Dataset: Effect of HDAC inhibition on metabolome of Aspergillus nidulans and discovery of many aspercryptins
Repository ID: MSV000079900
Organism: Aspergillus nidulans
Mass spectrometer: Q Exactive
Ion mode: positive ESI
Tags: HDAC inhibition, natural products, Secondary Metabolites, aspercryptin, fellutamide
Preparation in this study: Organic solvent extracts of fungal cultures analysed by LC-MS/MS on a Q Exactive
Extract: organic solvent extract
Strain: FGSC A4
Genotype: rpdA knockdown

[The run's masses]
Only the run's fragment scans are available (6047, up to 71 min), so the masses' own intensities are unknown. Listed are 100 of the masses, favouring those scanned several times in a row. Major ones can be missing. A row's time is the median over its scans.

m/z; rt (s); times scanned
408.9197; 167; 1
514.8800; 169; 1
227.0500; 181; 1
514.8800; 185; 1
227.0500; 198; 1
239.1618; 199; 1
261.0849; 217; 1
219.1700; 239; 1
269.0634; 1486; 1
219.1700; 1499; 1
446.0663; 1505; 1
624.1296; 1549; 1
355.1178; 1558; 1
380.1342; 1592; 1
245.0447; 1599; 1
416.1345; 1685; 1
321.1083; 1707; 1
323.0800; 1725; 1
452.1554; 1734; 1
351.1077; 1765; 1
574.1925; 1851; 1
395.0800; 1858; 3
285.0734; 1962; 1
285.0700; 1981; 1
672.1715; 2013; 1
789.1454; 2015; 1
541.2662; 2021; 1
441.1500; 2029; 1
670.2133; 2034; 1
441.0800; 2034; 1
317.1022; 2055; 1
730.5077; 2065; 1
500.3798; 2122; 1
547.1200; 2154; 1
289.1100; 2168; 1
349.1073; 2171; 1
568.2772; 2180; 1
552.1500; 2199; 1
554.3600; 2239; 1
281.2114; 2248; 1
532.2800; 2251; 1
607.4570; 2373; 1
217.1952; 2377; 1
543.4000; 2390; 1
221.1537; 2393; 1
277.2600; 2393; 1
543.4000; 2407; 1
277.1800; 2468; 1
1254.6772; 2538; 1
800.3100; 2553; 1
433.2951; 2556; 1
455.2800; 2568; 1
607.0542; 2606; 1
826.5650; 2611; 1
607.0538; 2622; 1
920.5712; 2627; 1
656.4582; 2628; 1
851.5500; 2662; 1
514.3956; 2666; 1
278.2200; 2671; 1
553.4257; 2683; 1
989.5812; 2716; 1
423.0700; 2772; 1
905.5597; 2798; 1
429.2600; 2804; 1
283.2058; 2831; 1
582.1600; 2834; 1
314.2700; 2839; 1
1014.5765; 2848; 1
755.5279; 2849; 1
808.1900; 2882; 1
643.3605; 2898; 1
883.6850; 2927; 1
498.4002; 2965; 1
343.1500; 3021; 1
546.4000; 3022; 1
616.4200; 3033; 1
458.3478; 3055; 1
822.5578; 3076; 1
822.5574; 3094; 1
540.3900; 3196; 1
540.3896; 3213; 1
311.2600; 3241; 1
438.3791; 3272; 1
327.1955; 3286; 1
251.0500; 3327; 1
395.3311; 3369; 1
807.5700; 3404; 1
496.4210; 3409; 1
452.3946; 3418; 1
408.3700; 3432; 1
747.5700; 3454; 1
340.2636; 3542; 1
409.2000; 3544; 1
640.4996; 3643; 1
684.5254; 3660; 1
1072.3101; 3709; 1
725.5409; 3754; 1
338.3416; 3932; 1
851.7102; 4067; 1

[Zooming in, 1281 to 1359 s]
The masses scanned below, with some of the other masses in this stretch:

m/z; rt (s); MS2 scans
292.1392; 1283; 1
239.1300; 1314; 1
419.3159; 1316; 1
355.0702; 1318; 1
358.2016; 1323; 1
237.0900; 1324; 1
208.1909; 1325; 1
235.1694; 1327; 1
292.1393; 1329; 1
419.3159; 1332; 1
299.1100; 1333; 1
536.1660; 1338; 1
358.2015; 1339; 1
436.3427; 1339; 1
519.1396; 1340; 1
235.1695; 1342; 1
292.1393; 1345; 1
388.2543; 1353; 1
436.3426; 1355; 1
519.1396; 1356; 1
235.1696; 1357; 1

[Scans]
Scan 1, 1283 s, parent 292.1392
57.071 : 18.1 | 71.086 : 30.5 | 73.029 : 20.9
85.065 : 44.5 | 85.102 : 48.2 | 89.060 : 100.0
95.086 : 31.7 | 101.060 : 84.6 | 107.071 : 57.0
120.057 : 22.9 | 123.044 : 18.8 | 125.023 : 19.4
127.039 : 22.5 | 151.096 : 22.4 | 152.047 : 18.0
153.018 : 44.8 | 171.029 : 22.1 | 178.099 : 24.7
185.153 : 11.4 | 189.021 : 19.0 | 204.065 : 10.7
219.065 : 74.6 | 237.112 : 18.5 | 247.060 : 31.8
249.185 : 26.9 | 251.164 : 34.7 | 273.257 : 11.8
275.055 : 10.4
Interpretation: Tentative composition C12H22NO7+.
Peak formulas, by exact mass:
- 57.071: C4H9+
- 71.086: C5H11+
- 73.029: C3H5O2+
- 85.065: C5H9O+
- 85.102: C6H13+
- 89.060: C4H9O2+
- 95.086: C7H11+
- 101.060: C5H9O2+
- 107.071: C4H11O3+
- 120.057: C8H8O+•
- 123.044: C7H7O2+
- 125.023: C6H5O3+
- 127.039: C6H7O3+
- 151.096: C6H15O4+
- 152.047: C8H8O3+•
- 153.018: C7H5O4+
- 178.099: C11H14O2+•
- 204.065: C11H10NO3+

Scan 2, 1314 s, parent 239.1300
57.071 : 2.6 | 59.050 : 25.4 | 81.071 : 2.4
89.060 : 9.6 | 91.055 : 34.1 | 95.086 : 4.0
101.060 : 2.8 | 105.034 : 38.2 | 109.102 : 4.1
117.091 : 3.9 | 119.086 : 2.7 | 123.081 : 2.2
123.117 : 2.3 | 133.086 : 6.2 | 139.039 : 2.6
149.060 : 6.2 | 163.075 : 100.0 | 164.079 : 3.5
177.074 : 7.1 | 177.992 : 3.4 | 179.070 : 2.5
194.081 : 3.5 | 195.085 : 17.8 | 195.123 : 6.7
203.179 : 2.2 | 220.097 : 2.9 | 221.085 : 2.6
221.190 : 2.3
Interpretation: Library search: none. No confident formula. Fragments with one fitting formula: 133.086 C6H13O3+, 91.055 C7H7+, 89.060 C4H9O2+.

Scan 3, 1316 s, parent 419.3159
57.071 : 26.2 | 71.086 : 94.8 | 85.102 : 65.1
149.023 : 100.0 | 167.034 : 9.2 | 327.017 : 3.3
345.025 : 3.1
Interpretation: Ion C26H43O4+, likely [M+H]+ of C26H42O4; structure open. Likely class: Benzene and substituted derivatives.
Peak formulas, by exact mass:
- 57.071: C4H9+
- 71.086: C5H11+
- 85.102: C6H13+
- 149.023: C8H5O3+
- 167.034: C8H7O4+

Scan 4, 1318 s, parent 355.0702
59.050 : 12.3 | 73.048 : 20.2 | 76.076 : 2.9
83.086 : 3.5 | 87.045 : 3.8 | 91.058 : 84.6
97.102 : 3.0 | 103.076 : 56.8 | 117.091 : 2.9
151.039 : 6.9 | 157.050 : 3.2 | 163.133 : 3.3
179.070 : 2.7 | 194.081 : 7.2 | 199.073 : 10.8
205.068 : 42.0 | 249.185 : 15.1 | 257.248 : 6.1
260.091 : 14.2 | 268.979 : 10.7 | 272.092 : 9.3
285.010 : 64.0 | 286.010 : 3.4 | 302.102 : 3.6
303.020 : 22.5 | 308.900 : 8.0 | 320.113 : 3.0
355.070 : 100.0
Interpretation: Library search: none. No confident formula. Fragments with one fitting formula: 151.039 C8H7O3+, 103.076 C5H11O2+.

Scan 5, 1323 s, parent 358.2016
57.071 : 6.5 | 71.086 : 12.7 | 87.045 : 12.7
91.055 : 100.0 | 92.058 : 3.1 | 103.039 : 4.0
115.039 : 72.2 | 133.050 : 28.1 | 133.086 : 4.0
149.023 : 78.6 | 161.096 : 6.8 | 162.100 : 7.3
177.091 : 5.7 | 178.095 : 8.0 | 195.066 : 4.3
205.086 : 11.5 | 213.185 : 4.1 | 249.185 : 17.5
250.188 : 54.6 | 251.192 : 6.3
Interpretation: Ion C21H28NO4+, likely [M+NH4]+ of C21H24O4; structure open.
Peak formulas, by exact mass:
- 57.071: C4H9+
- 71.086: C5H11+
- 87.045: C4H7O2+
- 91.055: C7H7+
- 103.039: C4H7O3+
- 115.039: C5H7O3+
- 133.050: C5H9O4+
- 149.023: C8H5O3+
- 161.096: C11H13O+
- 177.091: C11H13O2+
- 195.066: C10H11O4+
- 205.086: C12H13O3+
- 249.185: C16H25O2+

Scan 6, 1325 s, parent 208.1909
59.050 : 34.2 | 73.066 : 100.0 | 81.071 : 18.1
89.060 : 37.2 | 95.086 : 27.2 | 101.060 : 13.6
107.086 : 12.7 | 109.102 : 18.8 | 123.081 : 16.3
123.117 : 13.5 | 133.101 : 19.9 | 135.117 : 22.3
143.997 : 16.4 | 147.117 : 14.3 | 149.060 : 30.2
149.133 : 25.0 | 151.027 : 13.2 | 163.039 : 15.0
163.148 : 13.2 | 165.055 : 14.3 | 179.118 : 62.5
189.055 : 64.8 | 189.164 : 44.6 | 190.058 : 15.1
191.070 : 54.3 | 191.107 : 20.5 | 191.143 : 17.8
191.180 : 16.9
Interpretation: Tentative composition C10H26NO3+. This spectrum alone may not be enough to confirm it.

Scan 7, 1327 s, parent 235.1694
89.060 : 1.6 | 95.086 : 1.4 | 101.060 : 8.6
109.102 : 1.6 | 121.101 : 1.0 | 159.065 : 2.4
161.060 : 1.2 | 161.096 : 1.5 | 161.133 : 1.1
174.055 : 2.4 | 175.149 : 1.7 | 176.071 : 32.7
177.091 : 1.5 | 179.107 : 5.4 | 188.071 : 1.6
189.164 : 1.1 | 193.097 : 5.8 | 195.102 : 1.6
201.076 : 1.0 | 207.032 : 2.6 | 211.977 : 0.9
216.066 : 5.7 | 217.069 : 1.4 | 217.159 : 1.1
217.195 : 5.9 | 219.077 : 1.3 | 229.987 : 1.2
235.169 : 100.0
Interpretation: Ion C15H23O2+, likely [M+H]+ of C15H22O2; structure open.

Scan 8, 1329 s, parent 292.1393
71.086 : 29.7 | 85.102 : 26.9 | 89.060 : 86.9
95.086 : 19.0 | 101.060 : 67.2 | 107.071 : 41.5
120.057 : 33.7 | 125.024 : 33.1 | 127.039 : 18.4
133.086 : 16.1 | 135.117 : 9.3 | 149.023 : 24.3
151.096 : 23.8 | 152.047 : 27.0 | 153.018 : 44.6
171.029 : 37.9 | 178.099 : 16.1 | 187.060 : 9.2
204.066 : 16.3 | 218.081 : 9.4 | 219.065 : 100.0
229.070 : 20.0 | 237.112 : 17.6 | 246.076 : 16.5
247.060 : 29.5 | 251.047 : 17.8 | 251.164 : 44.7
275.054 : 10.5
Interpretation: Tentative composition C12H22NO7+.
Peak formulas, by exact mass:
- 71.086: C5H11+
- 85.102: C6H13+
- 89.060: C4H9O2+
- 95.086: C7H11+
- 101.060: C5H9O2+
- 107.071: C4H11O3+
- 120.057: C8H8O+•
- 125.024: C6H5O3+
- 127.039: C6H7O3+
- 133.086: C6H13O3+
- 135.117: C10H15+
- 149.023: C8H5O3+
- 151.096: C6H15O4+
- 152.047: C8H8O3+•
- 153.018: C7H5O4+
- 178.099: C11H14O2+•
- 187.060: C8H11O5+
- 204.066: C11H10NO3+

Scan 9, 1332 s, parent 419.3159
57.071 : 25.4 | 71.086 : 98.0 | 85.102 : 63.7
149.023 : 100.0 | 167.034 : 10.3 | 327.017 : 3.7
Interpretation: Ion C26H43O4+, likely [M+H]+ of C26H42O4; structure open. Likely class: Benzene and substituted derivatives.
Peak formulas, by exact mass:
- 57.071: C4H9+
- 71.086: C5H11+
- 85.102: C6H13+
- 149.023: C8H5O3+
- 167.034: C8H7O4+

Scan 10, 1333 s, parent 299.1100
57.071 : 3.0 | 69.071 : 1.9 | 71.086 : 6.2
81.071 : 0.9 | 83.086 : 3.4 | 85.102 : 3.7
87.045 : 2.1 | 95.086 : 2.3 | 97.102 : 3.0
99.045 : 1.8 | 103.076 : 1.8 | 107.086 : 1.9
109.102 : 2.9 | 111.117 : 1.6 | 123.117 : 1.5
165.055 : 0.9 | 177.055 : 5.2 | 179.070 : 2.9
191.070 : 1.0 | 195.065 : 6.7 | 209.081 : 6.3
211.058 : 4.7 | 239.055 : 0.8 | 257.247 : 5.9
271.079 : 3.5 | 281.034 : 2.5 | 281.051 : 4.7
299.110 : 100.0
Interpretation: Tentatively Triethyl citrate, CCOC(=O)CC(O)(CC(=O)OCC)C(=O)OCC or a related isomer (C12H20O7, [M+Na]+).
Candidates for C12H20O7 [M+Na]+, with the chance of each:
- Triethyl citrate, CCOC(=O)CC(O)(CC(=O)OCC)C(=O)OCC: 0.12
- not listed: 0.88
Peak formulas, by exact mass:
- 57.071: C4H9+
- 69.071: C5H9+
- 71.086: C5H11+
- 81.071: C6H9+
- 83.086: C6H11+
- 85.102: C6H13+
- 87.045: C4H7O2+
- 95.086: C7H11+
- 97.102: C7H13+
- 99.045: C5H7O2+
- 103.076: C5H11O2+
- 107.086: C8H11+
- 109.102: C8H13+
- 111.117: C8H15+
- 123.117: C9H15+
- 165.055: C9H9O3+
- 177.055: C10H9O3+
- 179.070: C10H11O3+
- 191.070: C11H11O3+
- 195.065: C10H11O4+
- 209.081: C11H13O4+
- 211.058: C8H12NaO5+ (C4H8O2 lost)
- 299.110: C12H20NaO7+ precursor

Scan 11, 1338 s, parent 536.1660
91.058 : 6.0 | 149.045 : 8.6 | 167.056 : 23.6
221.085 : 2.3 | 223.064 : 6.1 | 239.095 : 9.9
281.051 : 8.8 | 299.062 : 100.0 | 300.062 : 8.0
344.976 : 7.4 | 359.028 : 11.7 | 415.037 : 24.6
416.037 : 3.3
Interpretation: Likely siloxane background ion.

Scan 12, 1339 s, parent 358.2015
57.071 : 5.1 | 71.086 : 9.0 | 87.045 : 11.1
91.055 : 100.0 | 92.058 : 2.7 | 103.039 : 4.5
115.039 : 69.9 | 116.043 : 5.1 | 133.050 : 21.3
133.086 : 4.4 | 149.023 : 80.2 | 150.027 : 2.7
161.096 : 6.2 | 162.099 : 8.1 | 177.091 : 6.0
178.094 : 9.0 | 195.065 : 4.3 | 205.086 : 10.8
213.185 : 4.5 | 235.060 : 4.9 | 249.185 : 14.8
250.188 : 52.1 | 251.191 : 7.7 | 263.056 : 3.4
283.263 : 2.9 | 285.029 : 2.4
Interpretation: Ion C21H28NO4+, likely [M+NH4]+ of C21H24O4; structure open.
Peak formulas, by exact mass:
- 57.071: C4H9+
- 71.086: C5H11+
- 87.045: C4H7O2+
- 91.055: C7H7+
- 103.039: C4H7O3+
- 115.039: C5H7O3+
- 133.050: C5H9O4+
- 149.023: C8H5O3+
- 161.096: C11H13O+
- 177.091: C11H13O2+
- 195.065: C10H11O4+
- 205.086: C12H13O3+
- 249.185: C16H25O2+

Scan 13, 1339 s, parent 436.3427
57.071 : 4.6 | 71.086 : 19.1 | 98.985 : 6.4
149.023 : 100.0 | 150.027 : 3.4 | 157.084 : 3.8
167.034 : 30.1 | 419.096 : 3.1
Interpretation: Ion C26H46NO4+, likely [M+NH4]+ of C26H42O4; structure open. Likely class: Benzene and substituted derivatives.
Candidates for C26H42O4 [M+NH4]+, with the chance of each:
- Dinonyl phthalate, CCCCCCCCCOC(=O)c1ccccc1C(=O)OCCCCCCCCC: 0.11
- Octyl decyl phthalate, CCCCCCCCCCOC(=O)c1ccccc1C(=O)OCCCCCCCC: 0.05
- 1-O-heptyl 2-O-undecyl benzene-1,2-dicarboxylate, CCCCCCCCCCCOC(=O)c1ccccc1C(=O)OCCCCCCC: 0.04
- bis(2-ethylheptyl) benzene-1,2-dicarboxylate, CCCCCC(CC)COC(=O)c1ccccc1C(=O)OCC(CC)CCCCC: 0.03
- not listed: 0.77
Peak formulas, by exact mass:
- 57.071: C4H9+
- 71.086: C5H11+
- 149.023: C8H5O3+
- 167.034: C8H7O4+

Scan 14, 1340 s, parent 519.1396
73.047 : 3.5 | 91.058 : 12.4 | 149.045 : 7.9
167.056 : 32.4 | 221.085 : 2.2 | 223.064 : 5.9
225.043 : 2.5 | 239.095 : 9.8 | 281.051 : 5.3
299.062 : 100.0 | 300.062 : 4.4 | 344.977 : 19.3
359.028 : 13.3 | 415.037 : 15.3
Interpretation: Likely siloxane background ion.

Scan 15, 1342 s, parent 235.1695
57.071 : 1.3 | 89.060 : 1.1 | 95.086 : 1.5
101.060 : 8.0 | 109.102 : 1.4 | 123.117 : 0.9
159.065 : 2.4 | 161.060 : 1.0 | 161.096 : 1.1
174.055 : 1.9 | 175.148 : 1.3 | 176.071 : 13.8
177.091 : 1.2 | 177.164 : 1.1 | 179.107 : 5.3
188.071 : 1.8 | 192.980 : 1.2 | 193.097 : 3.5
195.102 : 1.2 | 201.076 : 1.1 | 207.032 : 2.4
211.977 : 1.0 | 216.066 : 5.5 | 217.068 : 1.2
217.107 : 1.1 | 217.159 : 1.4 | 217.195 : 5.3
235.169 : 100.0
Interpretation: Ion C15H23O2+, likely [M+H]+ of C15H22O2; structure open.

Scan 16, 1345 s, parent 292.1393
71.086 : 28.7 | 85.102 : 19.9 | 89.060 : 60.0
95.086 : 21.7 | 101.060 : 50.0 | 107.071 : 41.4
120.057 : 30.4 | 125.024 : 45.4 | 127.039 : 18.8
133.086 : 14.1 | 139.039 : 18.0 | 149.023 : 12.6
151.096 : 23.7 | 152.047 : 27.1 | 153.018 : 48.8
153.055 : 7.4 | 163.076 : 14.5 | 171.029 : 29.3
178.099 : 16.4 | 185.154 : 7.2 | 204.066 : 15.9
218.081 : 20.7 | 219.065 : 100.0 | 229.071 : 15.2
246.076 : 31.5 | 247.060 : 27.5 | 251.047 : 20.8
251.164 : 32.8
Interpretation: Tentative composition C12H22NO7+.
Peak formulas, by exact mass:
- 71.086: C5H11+
- 85.102: C6H13+
- 89.060: C4H9O2+
- 95.086: C7H11+
- 101.060: C5H9O2+
- 107.071: C4H11O3+
- 120.057: C8H8O+•
- 125.024: C6H5O3+
- 127.039: C6H7O3+
- 133.086: C6H13O3+
- 139.039: C7H7O3+
- 149.023: C8H5O3+
- 151.096: C6H15O4+
- 152.047: C8H8O3+•
- 153.018: C7H5O4+
- 153.055: C8H9O3+
- 163.076: C10H11O2+
- 178.099: C11H14O2+•
- 185.154: C11H21O2+
- 204.066: C11H10NO3+
- 229.071: C10H13O6+

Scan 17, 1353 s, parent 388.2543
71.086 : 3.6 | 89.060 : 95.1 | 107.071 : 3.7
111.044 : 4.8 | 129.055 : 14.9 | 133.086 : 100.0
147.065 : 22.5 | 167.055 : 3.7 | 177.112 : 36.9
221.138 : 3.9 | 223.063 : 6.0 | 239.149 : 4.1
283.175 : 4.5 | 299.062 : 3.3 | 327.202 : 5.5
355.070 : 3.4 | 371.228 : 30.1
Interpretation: [M+NH4]+ of C16H34O9, probably Octaethylene glycol, OCCOCCOCCOCCOCCOCCOCCOCCO. Likely class: Organooxygen compounds.
Candidates for C16H34O9 [M+NH4]+, with the chance of each:
- Octaethylene glycol, OCCOCCOCCOCCOCCOCCOCCOCCO: 0.88
- not listed: 0.12
Peak formulas, by exact mass:
- 89.060: C4H9O2+ from *CCOCCO
- 111.044: C6H7O2+
- 129.055: C6H9O3+
- 133.086: C6H13O3+ from *CCOCCOCCO
- 147.065: C6H11O4+
- 177.112: C8H17O4+ from *CCOCCOCCOCCO
- 239.149: C10H23O6+ from *OCCOCCOCCOCCOCCO
- 283.175: C12H27O7+ from *OCCOCCOCCOCCOCCOCCO
- 327.202: C14H31O8+ from *OCCOCCOCCOCCOCCOCCOCCO
- 371.228: C16H35O9+ (NH3 lost)

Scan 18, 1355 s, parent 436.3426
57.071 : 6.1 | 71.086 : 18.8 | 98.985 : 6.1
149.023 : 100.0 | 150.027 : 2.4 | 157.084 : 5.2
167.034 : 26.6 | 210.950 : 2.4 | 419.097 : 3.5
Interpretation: Ion C26H46NO4+, likely [M+NH4]+ of C26H42O4; structure open. Likely class: Benzene and substituted derivatives.
Candidates for C26H42O4 [M+NH4]+, with the chance of each:
- Dinonyl phthalate, CCCCCCCCCOC(=O)c1ccccc1C(=O)OCCCCCCCCC: 0.11
- Octyl decyl phthalate, CCCCCCCCCCOC(=O)c1ccccc1C(=O)OCCCCCCCC: 0.05
- 1-O-heptyl 2-O-undecyl benzene-1,2-dicarboxylate, CCCCCCCCCCCOC(=O)c1ccccc1C(=O)OCCCCCCC: 0.04
- bis(2-ethylheptyl) benzene-1,2-dicarboxylate, CCCCCC(CC)COC(=O)c1ccccc1C(=O)OCC(CC)CCCCC: 0.03
- not listed: 0.77
Peak formulas, by exact mass:
- 57.071: C4H9+
- 71.086: C5H11+
- 149.023: C8H5O3+
- 167.034: C8H7O4+

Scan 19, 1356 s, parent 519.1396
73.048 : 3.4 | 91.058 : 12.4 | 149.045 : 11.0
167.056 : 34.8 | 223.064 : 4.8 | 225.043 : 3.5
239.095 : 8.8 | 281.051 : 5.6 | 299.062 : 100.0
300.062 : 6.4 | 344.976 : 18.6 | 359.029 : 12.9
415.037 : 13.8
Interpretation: Likely siloxane background ion.

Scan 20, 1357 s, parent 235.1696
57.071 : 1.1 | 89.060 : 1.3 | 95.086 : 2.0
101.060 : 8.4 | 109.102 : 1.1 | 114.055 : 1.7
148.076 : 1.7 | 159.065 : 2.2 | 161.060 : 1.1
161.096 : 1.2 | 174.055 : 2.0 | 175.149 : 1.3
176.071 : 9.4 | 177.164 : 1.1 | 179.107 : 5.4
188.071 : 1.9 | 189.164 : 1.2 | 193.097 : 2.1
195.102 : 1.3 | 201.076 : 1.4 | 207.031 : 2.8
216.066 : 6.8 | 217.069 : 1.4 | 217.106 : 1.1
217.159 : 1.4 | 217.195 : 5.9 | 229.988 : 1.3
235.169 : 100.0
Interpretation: Tentative composition C15H23O2+.

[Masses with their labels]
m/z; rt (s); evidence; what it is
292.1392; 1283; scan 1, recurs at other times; tentatively C12H22NO7+ (perhaps background, or a peak's tail)
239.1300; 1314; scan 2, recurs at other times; unlabelled (perhaps background, or a peak's tail)
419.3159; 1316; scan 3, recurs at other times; probably C26H42O4 [M+H]+ (perhaps background, or a peak's tail)
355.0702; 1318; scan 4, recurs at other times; unlabelled (perhaps background, or a peak's tail)
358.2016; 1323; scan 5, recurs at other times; probably C21H24O4 [M+NH4]+ (perhaps background, or a peak's tail)
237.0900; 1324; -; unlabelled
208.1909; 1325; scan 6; tentatively C10H26NO3+
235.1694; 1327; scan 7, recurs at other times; probably C15H22O2 [M+H]+ (perhaps background, or a peak's tail)
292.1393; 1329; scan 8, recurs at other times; tentatively C12H22NO7+ (perhaps background, or a peak's tail)
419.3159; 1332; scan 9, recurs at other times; probably C26H42O4 [M+H]+ (perhaps background, or a peak's tail)
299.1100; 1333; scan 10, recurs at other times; tentatively Triethyl citrate or an isomer, C12H20O7 [M+Na]+, usually a lab contaminant (perhaps background, or a peak's tail)
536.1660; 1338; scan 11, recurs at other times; probably a siloxane background ion (perhaps background, or a peak's tail)
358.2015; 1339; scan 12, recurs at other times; probably C21H24O4 [M+NH4]+ (perhaps background, or a peak's tail)
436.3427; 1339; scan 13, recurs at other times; probably C26H42O4 [M+NH4]+ (perhaps background, or a peak's tail)
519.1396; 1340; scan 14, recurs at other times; probably a siloxane background ion (perhaps background, or a peak's tail)
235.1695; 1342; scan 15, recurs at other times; probably C15H22O2 [M+H]+ (perhaps background, or a peak's tail)
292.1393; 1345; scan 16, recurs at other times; tentatively C12H22NO7+ (perhaps background, or a peak's tail)
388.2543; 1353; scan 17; likely Octaethylene glycol, C16H34O9 [M+NH4]+, usually a lab contaminant
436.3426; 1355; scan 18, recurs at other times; probably C26H42O4 [M+NH4]+ (perhaps background, or a peak's tail)
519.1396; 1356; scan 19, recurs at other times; probably a siloxane background ion (perhaps background, or a peak's tail)
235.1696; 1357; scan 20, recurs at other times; tentatively C15H23O2+ (perhaps background, or a peak's tail)